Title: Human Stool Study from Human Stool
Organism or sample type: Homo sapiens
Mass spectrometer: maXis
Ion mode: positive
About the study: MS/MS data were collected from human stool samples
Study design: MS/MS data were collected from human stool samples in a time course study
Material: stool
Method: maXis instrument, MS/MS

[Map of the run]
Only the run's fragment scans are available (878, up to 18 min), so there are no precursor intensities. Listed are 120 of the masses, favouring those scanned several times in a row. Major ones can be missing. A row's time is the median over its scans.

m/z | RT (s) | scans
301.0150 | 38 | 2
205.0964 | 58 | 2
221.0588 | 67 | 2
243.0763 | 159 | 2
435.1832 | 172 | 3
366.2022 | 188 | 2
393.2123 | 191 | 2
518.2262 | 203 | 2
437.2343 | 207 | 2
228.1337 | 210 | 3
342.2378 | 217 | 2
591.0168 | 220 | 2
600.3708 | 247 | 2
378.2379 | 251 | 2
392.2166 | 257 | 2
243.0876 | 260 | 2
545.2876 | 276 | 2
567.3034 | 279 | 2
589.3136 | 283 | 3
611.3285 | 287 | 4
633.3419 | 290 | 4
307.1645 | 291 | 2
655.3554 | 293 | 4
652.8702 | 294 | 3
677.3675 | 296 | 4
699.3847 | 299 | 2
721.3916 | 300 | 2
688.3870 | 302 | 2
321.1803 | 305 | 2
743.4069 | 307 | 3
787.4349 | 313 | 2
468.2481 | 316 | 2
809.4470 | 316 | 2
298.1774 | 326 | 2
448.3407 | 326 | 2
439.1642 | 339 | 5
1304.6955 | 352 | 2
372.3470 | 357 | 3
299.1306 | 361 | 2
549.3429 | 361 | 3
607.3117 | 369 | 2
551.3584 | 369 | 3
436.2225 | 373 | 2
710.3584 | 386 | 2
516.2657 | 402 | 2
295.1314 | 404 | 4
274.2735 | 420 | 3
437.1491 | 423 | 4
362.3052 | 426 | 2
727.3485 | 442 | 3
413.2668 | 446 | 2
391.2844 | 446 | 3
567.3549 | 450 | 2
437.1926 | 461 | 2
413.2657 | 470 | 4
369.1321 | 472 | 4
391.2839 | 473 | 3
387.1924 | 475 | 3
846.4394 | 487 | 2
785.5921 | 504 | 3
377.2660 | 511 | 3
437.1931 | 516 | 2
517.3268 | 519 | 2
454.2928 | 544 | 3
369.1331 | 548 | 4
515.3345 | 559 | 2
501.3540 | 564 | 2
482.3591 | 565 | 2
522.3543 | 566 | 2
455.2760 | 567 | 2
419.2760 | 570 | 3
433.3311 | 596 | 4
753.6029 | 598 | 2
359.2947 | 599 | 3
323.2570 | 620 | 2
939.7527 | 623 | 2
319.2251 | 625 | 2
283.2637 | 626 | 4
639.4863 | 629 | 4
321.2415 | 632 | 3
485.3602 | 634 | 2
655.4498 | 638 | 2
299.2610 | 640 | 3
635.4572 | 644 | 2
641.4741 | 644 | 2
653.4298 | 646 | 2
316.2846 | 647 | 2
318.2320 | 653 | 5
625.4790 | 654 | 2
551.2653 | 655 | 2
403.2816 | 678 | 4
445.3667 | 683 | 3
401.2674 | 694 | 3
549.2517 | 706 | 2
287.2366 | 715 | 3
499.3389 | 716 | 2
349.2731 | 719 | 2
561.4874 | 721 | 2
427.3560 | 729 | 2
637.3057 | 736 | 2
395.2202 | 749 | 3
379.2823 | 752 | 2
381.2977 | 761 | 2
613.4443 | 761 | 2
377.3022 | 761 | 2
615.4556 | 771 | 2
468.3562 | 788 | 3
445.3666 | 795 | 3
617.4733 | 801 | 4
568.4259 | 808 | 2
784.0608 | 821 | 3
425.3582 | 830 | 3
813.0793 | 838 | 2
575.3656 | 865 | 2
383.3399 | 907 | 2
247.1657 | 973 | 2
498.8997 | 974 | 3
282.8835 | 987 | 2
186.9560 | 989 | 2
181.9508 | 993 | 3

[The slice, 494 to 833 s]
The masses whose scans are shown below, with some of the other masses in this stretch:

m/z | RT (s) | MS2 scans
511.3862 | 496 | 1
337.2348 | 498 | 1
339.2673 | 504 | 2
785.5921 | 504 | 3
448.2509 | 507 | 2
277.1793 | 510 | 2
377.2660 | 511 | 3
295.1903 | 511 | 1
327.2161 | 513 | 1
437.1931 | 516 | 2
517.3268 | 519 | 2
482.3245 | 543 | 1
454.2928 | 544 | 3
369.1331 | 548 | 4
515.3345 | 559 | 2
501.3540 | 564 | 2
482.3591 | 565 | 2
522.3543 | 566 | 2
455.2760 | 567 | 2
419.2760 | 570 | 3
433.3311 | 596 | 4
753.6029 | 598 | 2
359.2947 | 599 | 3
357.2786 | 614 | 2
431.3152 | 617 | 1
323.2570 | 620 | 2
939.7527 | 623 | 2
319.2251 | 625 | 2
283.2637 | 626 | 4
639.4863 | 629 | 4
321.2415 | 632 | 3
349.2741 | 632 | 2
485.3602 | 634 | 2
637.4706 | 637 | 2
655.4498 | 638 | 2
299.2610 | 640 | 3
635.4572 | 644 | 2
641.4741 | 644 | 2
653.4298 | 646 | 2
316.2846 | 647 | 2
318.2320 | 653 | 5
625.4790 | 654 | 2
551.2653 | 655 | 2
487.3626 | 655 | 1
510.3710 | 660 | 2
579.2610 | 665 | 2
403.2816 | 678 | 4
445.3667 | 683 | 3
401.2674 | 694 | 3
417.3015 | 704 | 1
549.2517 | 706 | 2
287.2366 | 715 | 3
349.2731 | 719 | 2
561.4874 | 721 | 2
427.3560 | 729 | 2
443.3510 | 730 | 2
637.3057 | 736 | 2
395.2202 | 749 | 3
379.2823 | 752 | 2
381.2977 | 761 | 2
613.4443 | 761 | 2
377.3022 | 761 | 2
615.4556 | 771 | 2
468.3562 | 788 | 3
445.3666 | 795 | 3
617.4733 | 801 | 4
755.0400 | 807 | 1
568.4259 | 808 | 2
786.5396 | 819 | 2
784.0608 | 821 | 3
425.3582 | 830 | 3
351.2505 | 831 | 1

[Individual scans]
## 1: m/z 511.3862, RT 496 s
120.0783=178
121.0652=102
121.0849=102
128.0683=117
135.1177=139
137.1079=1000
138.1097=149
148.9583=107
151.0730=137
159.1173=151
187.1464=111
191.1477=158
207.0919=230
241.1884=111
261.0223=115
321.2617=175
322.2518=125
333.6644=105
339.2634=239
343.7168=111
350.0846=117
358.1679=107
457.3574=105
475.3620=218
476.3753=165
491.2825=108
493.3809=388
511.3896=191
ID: Ion formula probably C32H51N2O3+. Confidence 0.86. Class: Steroids and steroid derivatives. A better scan would help confirm this.
Peaks:
m/z 511.3896 C32H51N2O3+ (precursor)
m/z 493.3809 C32H49N2O2+ (H2O lost)
m/z 476.3753 C32H48N2O+•
m/z 457.3574 C32H45N2+ (3 H2O lost)
m/z 339.2634 C19H35N2O3+ (C13H16 lost)
m/z 207.0919 C14H11N2+
m/z 159.1173 C12H15+
m/z 137.1079 C8H13N2+
m/z 135.1177 C10H15+
m/z 121.0652 C8H9O+

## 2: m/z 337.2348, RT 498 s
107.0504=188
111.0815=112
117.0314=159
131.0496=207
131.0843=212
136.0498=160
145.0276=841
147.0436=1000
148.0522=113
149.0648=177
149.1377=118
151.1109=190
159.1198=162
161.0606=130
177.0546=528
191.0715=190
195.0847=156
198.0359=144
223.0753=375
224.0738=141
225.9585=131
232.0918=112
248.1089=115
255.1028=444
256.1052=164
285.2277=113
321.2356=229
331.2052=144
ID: Small ions: 111.0815 C7H11O+, 107.0504 C7H7O+.

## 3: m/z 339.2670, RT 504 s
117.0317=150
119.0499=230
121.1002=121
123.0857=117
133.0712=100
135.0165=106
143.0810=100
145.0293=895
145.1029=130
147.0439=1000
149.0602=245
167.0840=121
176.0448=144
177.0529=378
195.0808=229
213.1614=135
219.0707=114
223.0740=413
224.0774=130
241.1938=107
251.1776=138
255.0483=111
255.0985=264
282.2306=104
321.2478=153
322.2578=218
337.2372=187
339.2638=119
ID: Ion formula probably C24H35O+. A better scan would help confirm this. Much of the strong signal is not assigned to this ion.

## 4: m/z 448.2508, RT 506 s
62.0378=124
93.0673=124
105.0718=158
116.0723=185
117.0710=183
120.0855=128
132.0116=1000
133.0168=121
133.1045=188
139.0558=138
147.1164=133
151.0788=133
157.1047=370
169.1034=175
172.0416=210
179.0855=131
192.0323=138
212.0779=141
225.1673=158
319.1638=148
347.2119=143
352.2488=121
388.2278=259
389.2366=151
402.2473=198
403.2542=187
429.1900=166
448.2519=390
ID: Ion formula probably C25H38NO4S+. Confidence 0.57.
Peaks:
m/z 448.2519 C25H38NO4S+ (precursor)
m/z 403.2542 C24H37NO2S+•
m/z 402.2473 C24H36NO2S+ (CH2O2 lost)
m/z 389.2366 C23H35NO2S+•
m/z 352.2488 C20H34NO4+ (C5H4S lost)
m/z 225.1673 C14H25S+
m/z 192.0323 C6H10NO4S+
m/z 179.0855 C14H11+
m/z 157.1047 C9H17S+
m/z 151.0788 C6H15O2S+
m/z 147.1164 C11H15+
m/z 139.0558 C11H7+
m/z 133.1045 C7H17S+
m/z 132.0116 C4H6NO2S+
m/z 120.0855 C5H14NS+
m/z 117.0710 C9H9+

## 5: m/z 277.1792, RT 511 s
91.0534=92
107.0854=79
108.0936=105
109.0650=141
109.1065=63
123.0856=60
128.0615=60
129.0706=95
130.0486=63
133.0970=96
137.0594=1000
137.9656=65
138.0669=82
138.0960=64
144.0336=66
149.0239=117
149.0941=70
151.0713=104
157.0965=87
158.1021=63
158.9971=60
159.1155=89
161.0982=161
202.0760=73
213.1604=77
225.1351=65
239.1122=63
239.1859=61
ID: Composition C17H25O3+; not identified further. Confidence 0.98.
Peaks:
m/z 149.0239 C8H5O3+ (C9H20 lost)
m/z 137.0594 C8H9O2+ (C9H16O lost)
m/z 129.0706 C10H9+ (C7H16O3 lost)
m/z 109.0650 C7H9O+ (C10H16O2 lost)
m/z 107.0854 C8H11+ (C9H14O3 lost)
m/z 91.0534 C7H7+ (C10H18O3 lost)

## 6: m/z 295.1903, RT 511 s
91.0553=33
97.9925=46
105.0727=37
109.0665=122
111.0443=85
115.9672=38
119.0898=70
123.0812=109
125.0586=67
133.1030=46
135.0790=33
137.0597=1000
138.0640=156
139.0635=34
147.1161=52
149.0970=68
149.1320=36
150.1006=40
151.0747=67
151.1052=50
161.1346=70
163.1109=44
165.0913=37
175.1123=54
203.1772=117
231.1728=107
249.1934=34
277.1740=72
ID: Composition C17H27O4+; not identified further. A better scan would help confirm this. Confidence 0.93.
Peaks:
m/z 175.1123 C12H15O+ (C5H12O3 lost)
m/z 151.0747 C9H11O2+ (C8H16O2 lost)
m/z 149.0970 C10H13O+ (C7H14O3 lost)
m/z 147.1161 C11H15+ (C6H12O4 lost)
m/z 137.0597 C8H9O2+ (C9H18O2 lost)
m/z 123.0812 C8H11O+ (C9H16O3 lost)
m/z 111.0443 C6H7O2+ (C11H20O2 lost)

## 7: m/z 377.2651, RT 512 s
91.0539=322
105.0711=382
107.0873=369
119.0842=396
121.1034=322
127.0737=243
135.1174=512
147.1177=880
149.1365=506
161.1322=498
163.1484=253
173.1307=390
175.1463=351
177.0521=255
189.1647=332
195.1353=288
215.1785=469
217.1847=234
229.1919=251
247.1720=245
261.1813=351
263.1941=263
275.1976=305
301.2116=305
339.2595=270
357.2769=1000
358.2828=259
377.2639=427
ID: Ion formula probably C23H37O4+. A better scan would help confirm this. Much of the strong signal is not assigned to this ion.

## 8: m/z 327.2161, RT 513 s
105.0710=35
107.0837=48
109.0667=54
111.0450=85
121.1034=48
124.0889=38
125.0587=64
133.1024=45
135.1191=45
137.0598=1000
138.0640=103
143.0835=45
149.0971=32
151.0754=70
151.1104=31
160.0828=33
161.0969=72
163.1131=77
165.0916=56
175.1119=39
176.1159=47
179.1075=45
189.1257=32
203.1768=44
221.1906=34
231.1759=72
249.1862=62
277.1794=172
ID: Ion C18H31O5+, likely [M+H]+ of C18H30O5; structure open. Confidence 0.91.
Peaks:
m/z 277.1794 C17H25O3+
m/z 249.1862 C16H25O2+ (C2H6O3 lost)
m/z 231.1759 C16H23O+
m/z 179.1075 C11H15O2+ (C7H16O3 lost)
m/z 165.0916 C10H13O2+ (C8H18O3 lost)
m/z 163.1131 C11H15O+ (C7H16O4 lost)
m/z 161.0969 C11H13O+
m/z 151.0754 C9H11O2+ (C9H20O3 lost)
m/z 137.0598 C8H9O2+ (C10H22O3 lost)
m/z 133.1024 C10H13+ (C8H18O5 lost)
m/z 111.0450 C6H7O2+
Chance of each structure for C18H30O5 [M+H]+:
11-(2-methoxy-3,4-dimethyl-5-oxofuran-2-yl)undecanoic acid, COC1(CCCCCCCCCCC(=O)O)OC(=O)C(C)=C1C (0.41)
COC(=O)CCCCCCCCCCC1(O)OC(=O)C(C)=C1C (0.11)
not listed (0.48)

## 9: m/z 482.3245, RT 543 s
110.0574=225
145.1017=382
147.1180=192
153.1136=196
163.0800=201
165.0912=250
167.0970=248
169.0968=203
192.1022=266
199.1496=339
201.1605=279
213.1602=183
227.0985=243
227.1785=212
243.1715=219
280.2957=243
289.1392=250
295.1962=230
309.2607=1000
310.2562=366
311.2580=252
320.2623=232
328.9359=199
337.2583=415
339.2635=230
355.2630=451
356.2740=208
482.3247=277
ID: Ion formula probably C30H44NO4+. A better scan would help confirm this.

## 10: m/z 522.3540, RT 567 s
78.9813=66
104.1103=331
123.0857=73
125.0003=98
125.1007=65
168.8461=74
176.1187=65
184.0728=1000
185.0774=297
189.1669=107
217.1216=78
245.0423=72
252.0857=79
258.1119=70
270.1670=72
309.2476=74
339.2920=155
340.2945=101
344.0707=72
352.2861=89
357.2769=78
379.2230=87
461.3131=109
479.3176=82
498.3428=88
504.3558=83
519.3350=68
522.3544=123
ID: Composition C26H53NO7P+; not identified further. Confidence 0.95. Class: Glycerophospholipids.
Peaks:
m/z 522.3544 C26H53NO7P+ (precursor)
m/z 479.3176 C24H48O7P+ (C2H5N lost)
m/z 379.2230 C18H36O6P+ (C8H17NO lost)
m/z 352.2861 C21H38NO3+
m/z 339.2920 C21H39O3+ (C5H14NO4P lost)
m/z 217.1216 C14H17O2+
m/z 184.0728 C5H15NO4P+
m/z 125.0003 C2H6O4P+

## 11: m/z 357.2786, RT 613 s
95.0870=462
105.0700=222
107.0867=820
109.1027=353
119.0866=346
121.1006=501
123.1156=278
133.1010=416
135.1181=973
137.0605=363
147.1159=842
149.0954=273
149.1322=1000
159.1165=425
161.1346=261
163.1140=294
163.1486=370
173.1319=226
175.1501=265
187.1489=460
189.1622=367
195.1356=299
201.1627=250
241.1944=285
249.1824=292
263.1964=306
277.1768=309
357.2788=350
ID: Composition C24H37O2+; not identified further. Confidence 1.00. Class: Steroids and steroid derivatives.
Peaks:
m/z 357.2788 C24H37O2+ (precursor)
m/z 241.1944 C18H25+ (C6H12O2 lost)
m/z 187.1489 C14H19+ (C10H18O2 lost)
m/z 173.1319 C13H17+ (C11H20O2 lost)
m/z 163.1486 C12H19+ (C12H18O2 lost)
m/z 159.1165 C12H15+ (C12H22O2 lost)
m/z 149.1322 C11H17+
m/z 149.0954 C10H13O+
m/z 137.0605 C8H9O2+
m/z 135.1181 C10H15+
m/z 133.1010 C10H13+
m/z 121.1006 C9H13+
m/z 119.0866 C9H11+
m/z 109.1027 C8H13+
m/z 107.0867 C8H11+
m/z 105.0700 C8H9+
Chance of each structure:
CC(CCC(=O)O)C1CCC2C3CCC4CC(O)CCC4(C)C3C(O)CC12C as [M+H-2H2O]+ (0.06)
Avideoxycholic acid, CC(CCC(=O)O)C1C(O)CC2C3CCC4CC(O)CCC4(C)C3CCC21C as [M+H-2H2O]+ (0.05)
CC(CCC(=O)O)C1CCC2C3CCC4CCCC(=O)C4(C)C3CCC12C as [M+H-H2O]+ (0.04)
CC(CCC(=O)O)C1CCC2C3C(=O)CC4CCCCC4(C)C3CCC12C as [M+H-H2O]+ (0.04)
not listed (0.81)

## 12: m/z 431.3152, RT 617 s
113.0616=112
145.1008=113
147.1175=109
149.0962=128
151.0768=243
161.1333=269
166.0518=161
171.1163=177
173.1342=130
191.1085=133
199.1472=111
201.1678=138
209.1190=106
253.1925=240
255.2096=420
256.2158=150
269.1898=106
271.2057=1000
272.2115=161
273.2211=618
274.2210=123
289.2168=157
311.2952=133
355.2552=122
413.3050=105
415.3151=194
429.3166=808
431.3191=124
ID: Composition C27H43O4+; not identified further. Confidence 0.98.
Peaks:
m/z 413.3050 C27H41O3+ (H2O lost)
m/z 311.2952 C20H39O2+ (C7H4O2 lost)
m/z 289.2168 C19H29O2+ (C8H14O2 lost)
m/z 273.2211 C19H29O+ (C8H14O3 lost)
m/z 271.2057 C19H27O+ (C8H16O3 lost)
m/z 269.1898 C19H25O+ (C8H18O3 lost)
m/z 255.2096 C19H27+ (C8H16O4 lost)
m/z 209.1190 C12H17O3+
m/z 199.1472 C15H19+
m/z 191.1085 C12H15O2+
m/z 173.1342 C13H17+
m/z 171.1163 C13H15+
m/z 161.1333 C12H17+
m/z 151.0768 C9H11O2+
m/z 149.0962 C10H13O+
m/z 147.1175 C11H15+
m/z 145.1008 C11H13+

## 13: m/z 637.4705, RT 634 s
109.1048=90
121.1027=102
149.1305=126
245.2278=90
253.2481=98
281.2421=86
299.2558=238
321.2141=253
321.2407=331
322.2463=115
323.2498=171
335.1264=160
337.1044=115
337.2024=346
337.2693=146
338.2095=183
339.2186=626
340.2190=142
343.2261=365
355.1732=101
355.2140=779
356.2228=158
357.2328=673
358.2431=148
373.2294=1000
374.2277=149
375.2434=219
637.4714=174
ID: Small ions: 121.1027 C9H13+.

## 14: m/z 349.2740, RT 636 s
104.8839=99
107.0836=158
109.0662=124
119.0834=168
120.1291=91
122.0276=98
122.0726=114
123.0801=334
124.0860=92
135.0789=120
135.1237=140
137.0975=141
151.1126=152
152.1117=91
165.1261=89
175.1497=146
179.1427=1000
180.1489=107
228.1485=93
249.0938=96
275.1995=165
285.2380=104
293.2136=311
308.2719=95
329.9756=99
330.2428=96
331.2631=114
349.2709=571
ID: Ranked ion formulas (unconfirmed): C22H37O3+, score 0.93. Under C22H37O3+: fragment formulas: 331.2631 C22H35O2+, 293.2136 C18H29O3+, 275.1995 C18H27O2+, 179.1427 C12H19O+, 175.1497 C13H19+, 151.1126 C10H15O+, 137.0975 C9H13O+, 123.0801 C8H11O+, 109.0662 C7H9O+. Precursor loses H2O to 331.2631, C4H8 to 293.2136.

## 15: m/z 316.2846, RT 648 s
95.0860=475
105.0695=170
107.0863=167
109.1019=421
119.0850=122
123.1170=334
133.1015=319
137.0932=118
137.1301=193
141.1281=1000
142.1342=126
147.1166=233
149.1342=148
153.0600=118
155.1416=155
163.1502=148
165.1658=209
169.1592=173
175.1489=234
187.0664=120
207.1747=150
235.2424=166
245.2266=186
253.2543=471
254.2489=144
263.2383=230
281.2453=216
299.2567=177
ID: Ion C18H38NO3+, likely [M+NH4]+ of C18H34O3; structure open. Confidence 0.94. Class: Fatty Acyls.
Peaks:
m/z 299.2567 C18H35O3+ (NH3 lost)
m/z 263.2383 C18H31O+ (2 H2O + NH3 lost)
m/z 254.2489 C16H32NO+ (C2H6O2 lost)
m/z 253.2543 C17H33O+ (CH5NO2 lost)
m/z 245.2266 C18H29+
m/z 235.2424 C17H31+
m/z 169.1592 C11H21O+ (C7H17NO2 lost)
m/z 147.1166 C11H15+
m/z 141.1281 C9H17O+ (C9H21NO2 lost)
m/z 133.1015 C10H13+
m/z 123.1170 C9H15+
m/z 119.0850 C9H11+
m/z 109.1019 C8H13+
m/z 107.0863 C8H11+
m/z 105.0695 C8H9+
m/z 95.0860 C7H11+
Chance of each structure for C18H34O3 [M+NH4]+:
10-Oxooctadecanoic acid, CCCCCCCCC(=O)CCCCCCCCC(=O)O (0.48)
9-Oxooctadecanoic acid, CCCCCCCCCC(=O)CCCCCCCC(=O)O (0.03)
not listed (0.49)

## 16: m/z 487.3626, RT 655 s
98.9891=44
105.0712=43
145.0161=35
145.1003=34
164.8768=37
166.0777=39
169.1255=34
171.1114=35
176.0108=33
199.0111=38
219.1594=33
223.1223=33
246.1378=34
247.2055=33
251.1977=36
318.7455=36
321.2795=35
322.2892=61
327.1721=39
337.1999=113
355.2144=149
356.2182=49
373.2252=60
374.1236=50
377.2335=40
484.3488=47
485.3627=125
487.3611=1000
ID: Small ions: 105.0712 C8H9+.

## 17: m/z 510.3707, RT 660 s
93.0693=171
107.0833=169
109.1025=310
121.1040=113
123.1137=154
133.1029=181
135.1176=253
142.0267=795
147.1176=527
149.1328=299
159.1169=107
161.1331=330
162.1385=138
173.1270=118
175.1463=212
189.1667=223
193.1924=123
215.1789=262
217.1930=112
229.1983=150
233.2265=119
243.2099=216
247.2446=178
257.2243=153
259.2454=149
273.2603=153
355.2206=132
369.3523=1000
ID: Ion C29H53NO4P+, likely [M+H]+ of C29H52NO4P; structure open. Confidence 0.72. Class: Steroids and steroid derivatives.
Peaks:
m/z 369.3523 C27H45+ (C2H8NO4P lost)
m/z 273.2603 C20H33+
m/z 247.2446 C18H31+
m/z 243.2099 C18H27+
m/z 233.2265 C17H29+
m/z 215.1789 C16H23+
m/z 161.1331 C12H17+
m/z 159.1169 C12H15+
m/z 149.1328 C11H17+
m/z 147.1176 C11H15+
m/z 142.0267 C2H9NO4P+
m/z 135.1176 C10H15+
m/z 109.1025 C8H13+
m/z 93.0693 C7H9+
Chance of each structure for C29H52NO4P [M+H]+:
CC(C)CCCC(C)C1CCC2C3CC=C4CC(OP(=O)(O)OCCN)CCC4(C)C3CCC12C (0.22)
CC(C)CCCC(C)C1CCC2C3CC=C4CC(NCCOP(=O)(O)O)CCC4(C)C3CCC12C (in silico) (0.04)
not listed (0.74)

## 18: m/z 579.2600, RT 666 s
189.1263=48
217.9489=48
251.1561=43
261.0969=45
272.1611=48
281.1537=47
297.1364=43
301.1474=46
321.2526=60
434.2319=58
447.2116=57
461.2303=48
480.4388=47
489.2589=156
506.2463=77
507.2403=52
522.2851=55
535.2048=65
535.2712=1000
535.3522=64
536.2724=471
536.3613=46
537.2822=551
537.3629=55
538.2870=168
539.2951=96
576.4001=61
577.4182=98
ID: Ion formula probably C34H35N4O5+. Much of the strong signal is not assigned to this ion.

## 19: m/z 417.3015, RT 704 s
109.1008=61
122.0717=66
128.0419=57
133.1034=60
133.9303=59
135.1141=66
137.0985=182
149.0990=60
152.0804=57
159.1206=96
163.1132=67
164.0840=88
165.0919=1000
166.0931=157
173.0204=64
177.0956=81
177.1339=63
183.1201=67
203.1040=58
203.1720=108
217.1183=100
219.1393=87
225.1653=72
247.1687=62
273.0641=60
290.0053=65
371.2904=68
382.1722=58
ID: Ion formula probably C26H41O4+. A better scan would help confirm this. Confidence 0.75.
Peaks:
m/z 247.1687 C16H23O2+ (C10H18O2 lost)
m/z 225.1653 C17H21+ (C9H20O4 lost)
m/z 219.1393 C14H19O2+ (C12H22O2 lost)
m/z 165.0919 C10H13O2+
m/z 163.1132 C11H15O+
m/z 109.1008 C8H13+

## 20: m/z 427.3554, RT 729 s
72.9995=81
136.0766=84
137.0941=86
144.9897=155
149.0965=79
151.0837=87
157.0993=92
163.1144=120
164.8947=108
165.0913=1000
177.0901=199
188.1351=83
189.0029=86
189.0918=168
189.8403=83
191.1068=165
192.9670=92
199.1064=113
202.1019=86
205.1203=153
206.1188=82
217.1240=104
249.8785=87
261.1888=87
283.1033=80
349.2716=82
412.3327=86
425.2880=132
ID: Composition C29H47O2+; not identified further. Confidence 0.93. Class: Prenol lipids.
Peaks:
m/z 217.1240 C14H17O2+
m/z 191.1068 C12H15O2+
m/z 189.0918 C12H13O2+
m/z 165.0913 C10H13O2+
m/z 149.0965 C10H13O+
Chance of each structure for C29H46O2 [M+H]+:
Cc1c(C)c2c(c(C)c1O)CCC(C)(CCCC(C)CC=CC(C)C=CCC(C)C)O2 (0.07)
CC(C)=CCCC(C)=CCCC(C)CCCC1(C)CCc2c(C)c(O)c(C)c(C)c2O1 (0.05)
not listed (0.88)

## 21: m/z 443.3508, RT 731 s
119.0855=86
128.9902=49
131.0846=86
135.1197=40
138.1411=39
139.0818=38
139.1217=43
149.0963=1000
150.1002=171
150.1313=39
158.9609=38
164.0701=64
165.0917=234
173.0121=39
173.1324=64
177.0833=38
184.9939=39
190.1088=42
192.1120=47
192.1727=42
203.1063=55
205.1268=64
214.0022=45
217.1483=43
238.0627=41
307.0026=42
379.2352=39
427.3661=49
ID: Composition C29H47O3+; not identified further. Confidence 0.92.
Peaks:
m/z 203.1063 C13H15O2+
m/z 173.1324 C13H17+
m/z 165.0917 C10H13O2+
m/z 149.0963 C10H13O+
m/z 119.0855 C9H11+

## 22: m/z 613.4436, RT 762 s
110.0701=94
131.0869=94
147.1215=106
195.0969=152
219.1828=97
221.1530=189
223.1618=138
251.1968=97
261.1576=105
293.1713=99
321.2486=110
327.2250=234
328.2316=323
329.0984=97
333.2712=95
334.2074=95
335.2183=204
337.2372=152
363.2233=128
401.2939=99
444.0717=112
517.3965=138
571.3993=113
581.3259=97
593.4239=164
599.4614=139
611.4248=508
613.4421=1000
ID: Precursor loses C3H6 to 571.3993. Small ions: 131.0869 C10H11+.

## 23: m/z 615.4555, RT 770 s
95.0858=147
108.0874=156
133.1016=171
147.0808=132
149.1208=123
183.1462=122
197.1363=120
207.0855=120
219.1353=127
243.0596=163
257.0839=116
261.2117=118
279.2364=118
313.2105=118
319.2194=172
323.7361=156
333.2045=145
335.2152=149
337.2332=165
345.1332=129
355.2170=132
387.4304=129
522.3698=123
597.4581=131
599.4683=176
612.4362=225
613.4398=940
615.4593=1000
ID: Small ions: 133.1016 C10H13+, 95.0858 C7H11+.

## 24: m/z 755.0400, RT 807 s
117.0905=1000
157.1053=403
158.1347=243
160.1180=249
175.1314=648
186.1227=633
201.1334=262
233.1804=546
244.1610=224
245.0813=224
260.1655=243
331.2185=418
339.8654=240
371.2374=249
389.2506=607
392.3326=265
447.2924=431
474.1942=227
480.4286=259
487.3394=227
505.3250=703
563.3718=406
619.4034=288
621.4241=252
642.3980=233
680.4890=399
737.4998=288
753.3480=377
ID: No annotation.

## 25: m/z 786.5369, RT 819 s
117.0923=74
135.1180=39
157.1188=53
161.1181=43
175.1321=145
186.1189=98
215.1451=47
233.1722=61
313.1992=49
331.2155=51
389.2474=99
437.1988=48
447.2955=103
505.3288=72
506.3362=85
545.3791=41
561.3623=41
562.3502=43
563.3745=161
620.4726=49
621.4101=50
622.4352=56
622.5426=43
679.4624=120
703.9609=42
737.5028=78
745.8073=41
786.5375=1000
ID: Small ions: 135.1180 C10H15+, 117.0923 C6H13O2+.

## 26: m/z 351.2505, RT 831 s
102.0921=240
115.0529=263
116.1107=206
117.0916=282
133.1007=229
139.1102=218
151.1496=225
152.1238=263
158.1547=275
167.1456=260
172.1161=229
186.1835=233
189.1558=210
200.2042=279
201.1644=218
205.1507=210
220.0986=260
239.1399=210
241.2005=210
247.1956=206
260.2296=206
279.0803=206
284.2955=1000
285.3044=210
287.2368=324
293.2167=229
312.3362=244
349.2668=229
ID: Precursor loses CH2O2 + H2O to 287.2368. Small ions: 151.1496 C11H19+.

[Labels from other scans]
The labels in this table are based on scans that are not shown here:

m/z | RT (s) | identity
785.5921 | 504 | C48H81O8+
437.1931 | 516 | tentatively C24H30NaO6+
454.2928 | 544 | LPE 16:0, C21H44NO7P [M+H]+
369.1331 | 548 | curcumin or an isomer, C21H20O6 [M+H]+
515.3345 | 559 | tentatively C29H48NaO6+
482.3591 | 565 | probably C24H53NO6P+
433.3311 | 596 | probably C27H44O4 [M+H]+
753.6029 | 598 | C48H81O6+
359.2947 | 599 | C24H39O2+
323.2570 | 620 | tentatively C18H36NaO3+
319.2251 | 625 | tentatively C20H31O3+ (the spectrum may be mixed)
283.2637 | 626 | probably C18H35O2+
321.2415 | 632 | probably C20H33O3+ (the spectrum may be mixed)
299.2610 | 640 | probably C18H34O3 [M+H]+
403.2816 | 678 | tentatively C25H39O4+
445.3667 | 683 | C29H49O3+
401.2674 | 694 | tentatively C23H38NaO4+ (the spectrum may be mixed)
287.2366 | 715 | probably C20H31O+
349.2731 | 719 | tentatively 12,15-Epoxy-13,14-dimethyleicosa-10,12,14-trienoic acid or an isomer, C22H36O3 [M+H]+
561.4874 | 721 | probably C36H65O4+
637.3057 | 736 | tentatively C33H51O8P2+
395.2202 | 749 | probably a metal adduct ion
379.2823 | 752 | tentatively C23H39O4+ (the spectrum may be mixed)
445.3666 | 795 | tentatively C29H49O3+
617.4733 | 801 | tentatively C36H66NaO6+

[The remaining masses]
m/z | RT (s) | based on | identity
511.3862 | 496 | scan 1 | tentatively C32H51N2O3+
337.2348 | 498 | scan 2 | not assigned
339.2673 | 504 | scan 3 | tentatively C24H35O+ (the spectrum may be mixed)
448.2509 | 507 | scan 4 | tentatively C25H38NO4S+
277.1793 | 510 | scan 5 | C17H25O3+
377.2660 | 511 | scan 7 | tentatively C23H37O4+ (the spectrum may be mixed)
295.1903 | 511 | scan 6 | probably C17H27O4+
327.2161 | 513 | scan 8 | probably C18H30O5 [M+H]+
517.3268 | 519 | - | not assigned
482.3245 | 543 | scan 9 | tentatively C30H44NO4+
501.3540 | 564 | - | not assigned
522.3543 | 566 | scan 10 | C26H53NO7P+
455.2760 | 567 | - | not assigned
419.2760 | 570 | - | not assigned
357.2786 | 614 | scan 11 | C24H37O2+
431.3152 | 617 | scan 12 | C27H43O4+
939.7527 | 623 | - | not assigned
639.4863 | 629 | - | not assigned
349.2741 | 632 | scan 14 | not assigned
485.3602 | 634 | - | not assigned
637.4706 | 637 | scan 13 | not assigned
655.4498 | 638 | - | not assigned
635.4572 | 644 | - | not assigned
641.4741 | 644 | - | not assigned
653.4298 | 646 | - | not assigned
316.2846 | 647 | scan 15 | probably C18H34O3 [M+NH4]+
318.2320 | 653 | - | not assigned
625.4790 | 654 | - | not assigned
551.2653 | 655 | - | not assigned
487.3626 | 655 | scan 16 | not assigned
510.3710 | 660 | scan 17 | probably C29H52NO4P [M+H]+
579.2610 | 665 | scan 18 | tentatively C34H35N4O5+ (the spectrum may be mixed)
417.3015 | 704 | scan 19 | tentatively C26H41O4+
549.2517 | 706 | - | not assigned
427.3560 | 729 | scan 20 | C29H47O2+
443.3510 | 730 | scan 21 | C29H47O3+
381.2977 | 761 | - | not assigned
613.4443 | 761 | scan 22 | not assigned
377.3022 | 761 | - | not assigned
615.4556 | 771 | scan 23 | not assigned
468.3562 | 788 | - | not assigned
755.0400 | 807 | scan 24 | not assigned
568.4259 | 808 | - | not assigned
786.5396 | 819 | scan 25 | not assigned
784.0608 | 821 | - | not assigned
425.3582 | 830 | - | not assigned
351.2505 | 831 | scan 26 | not assigned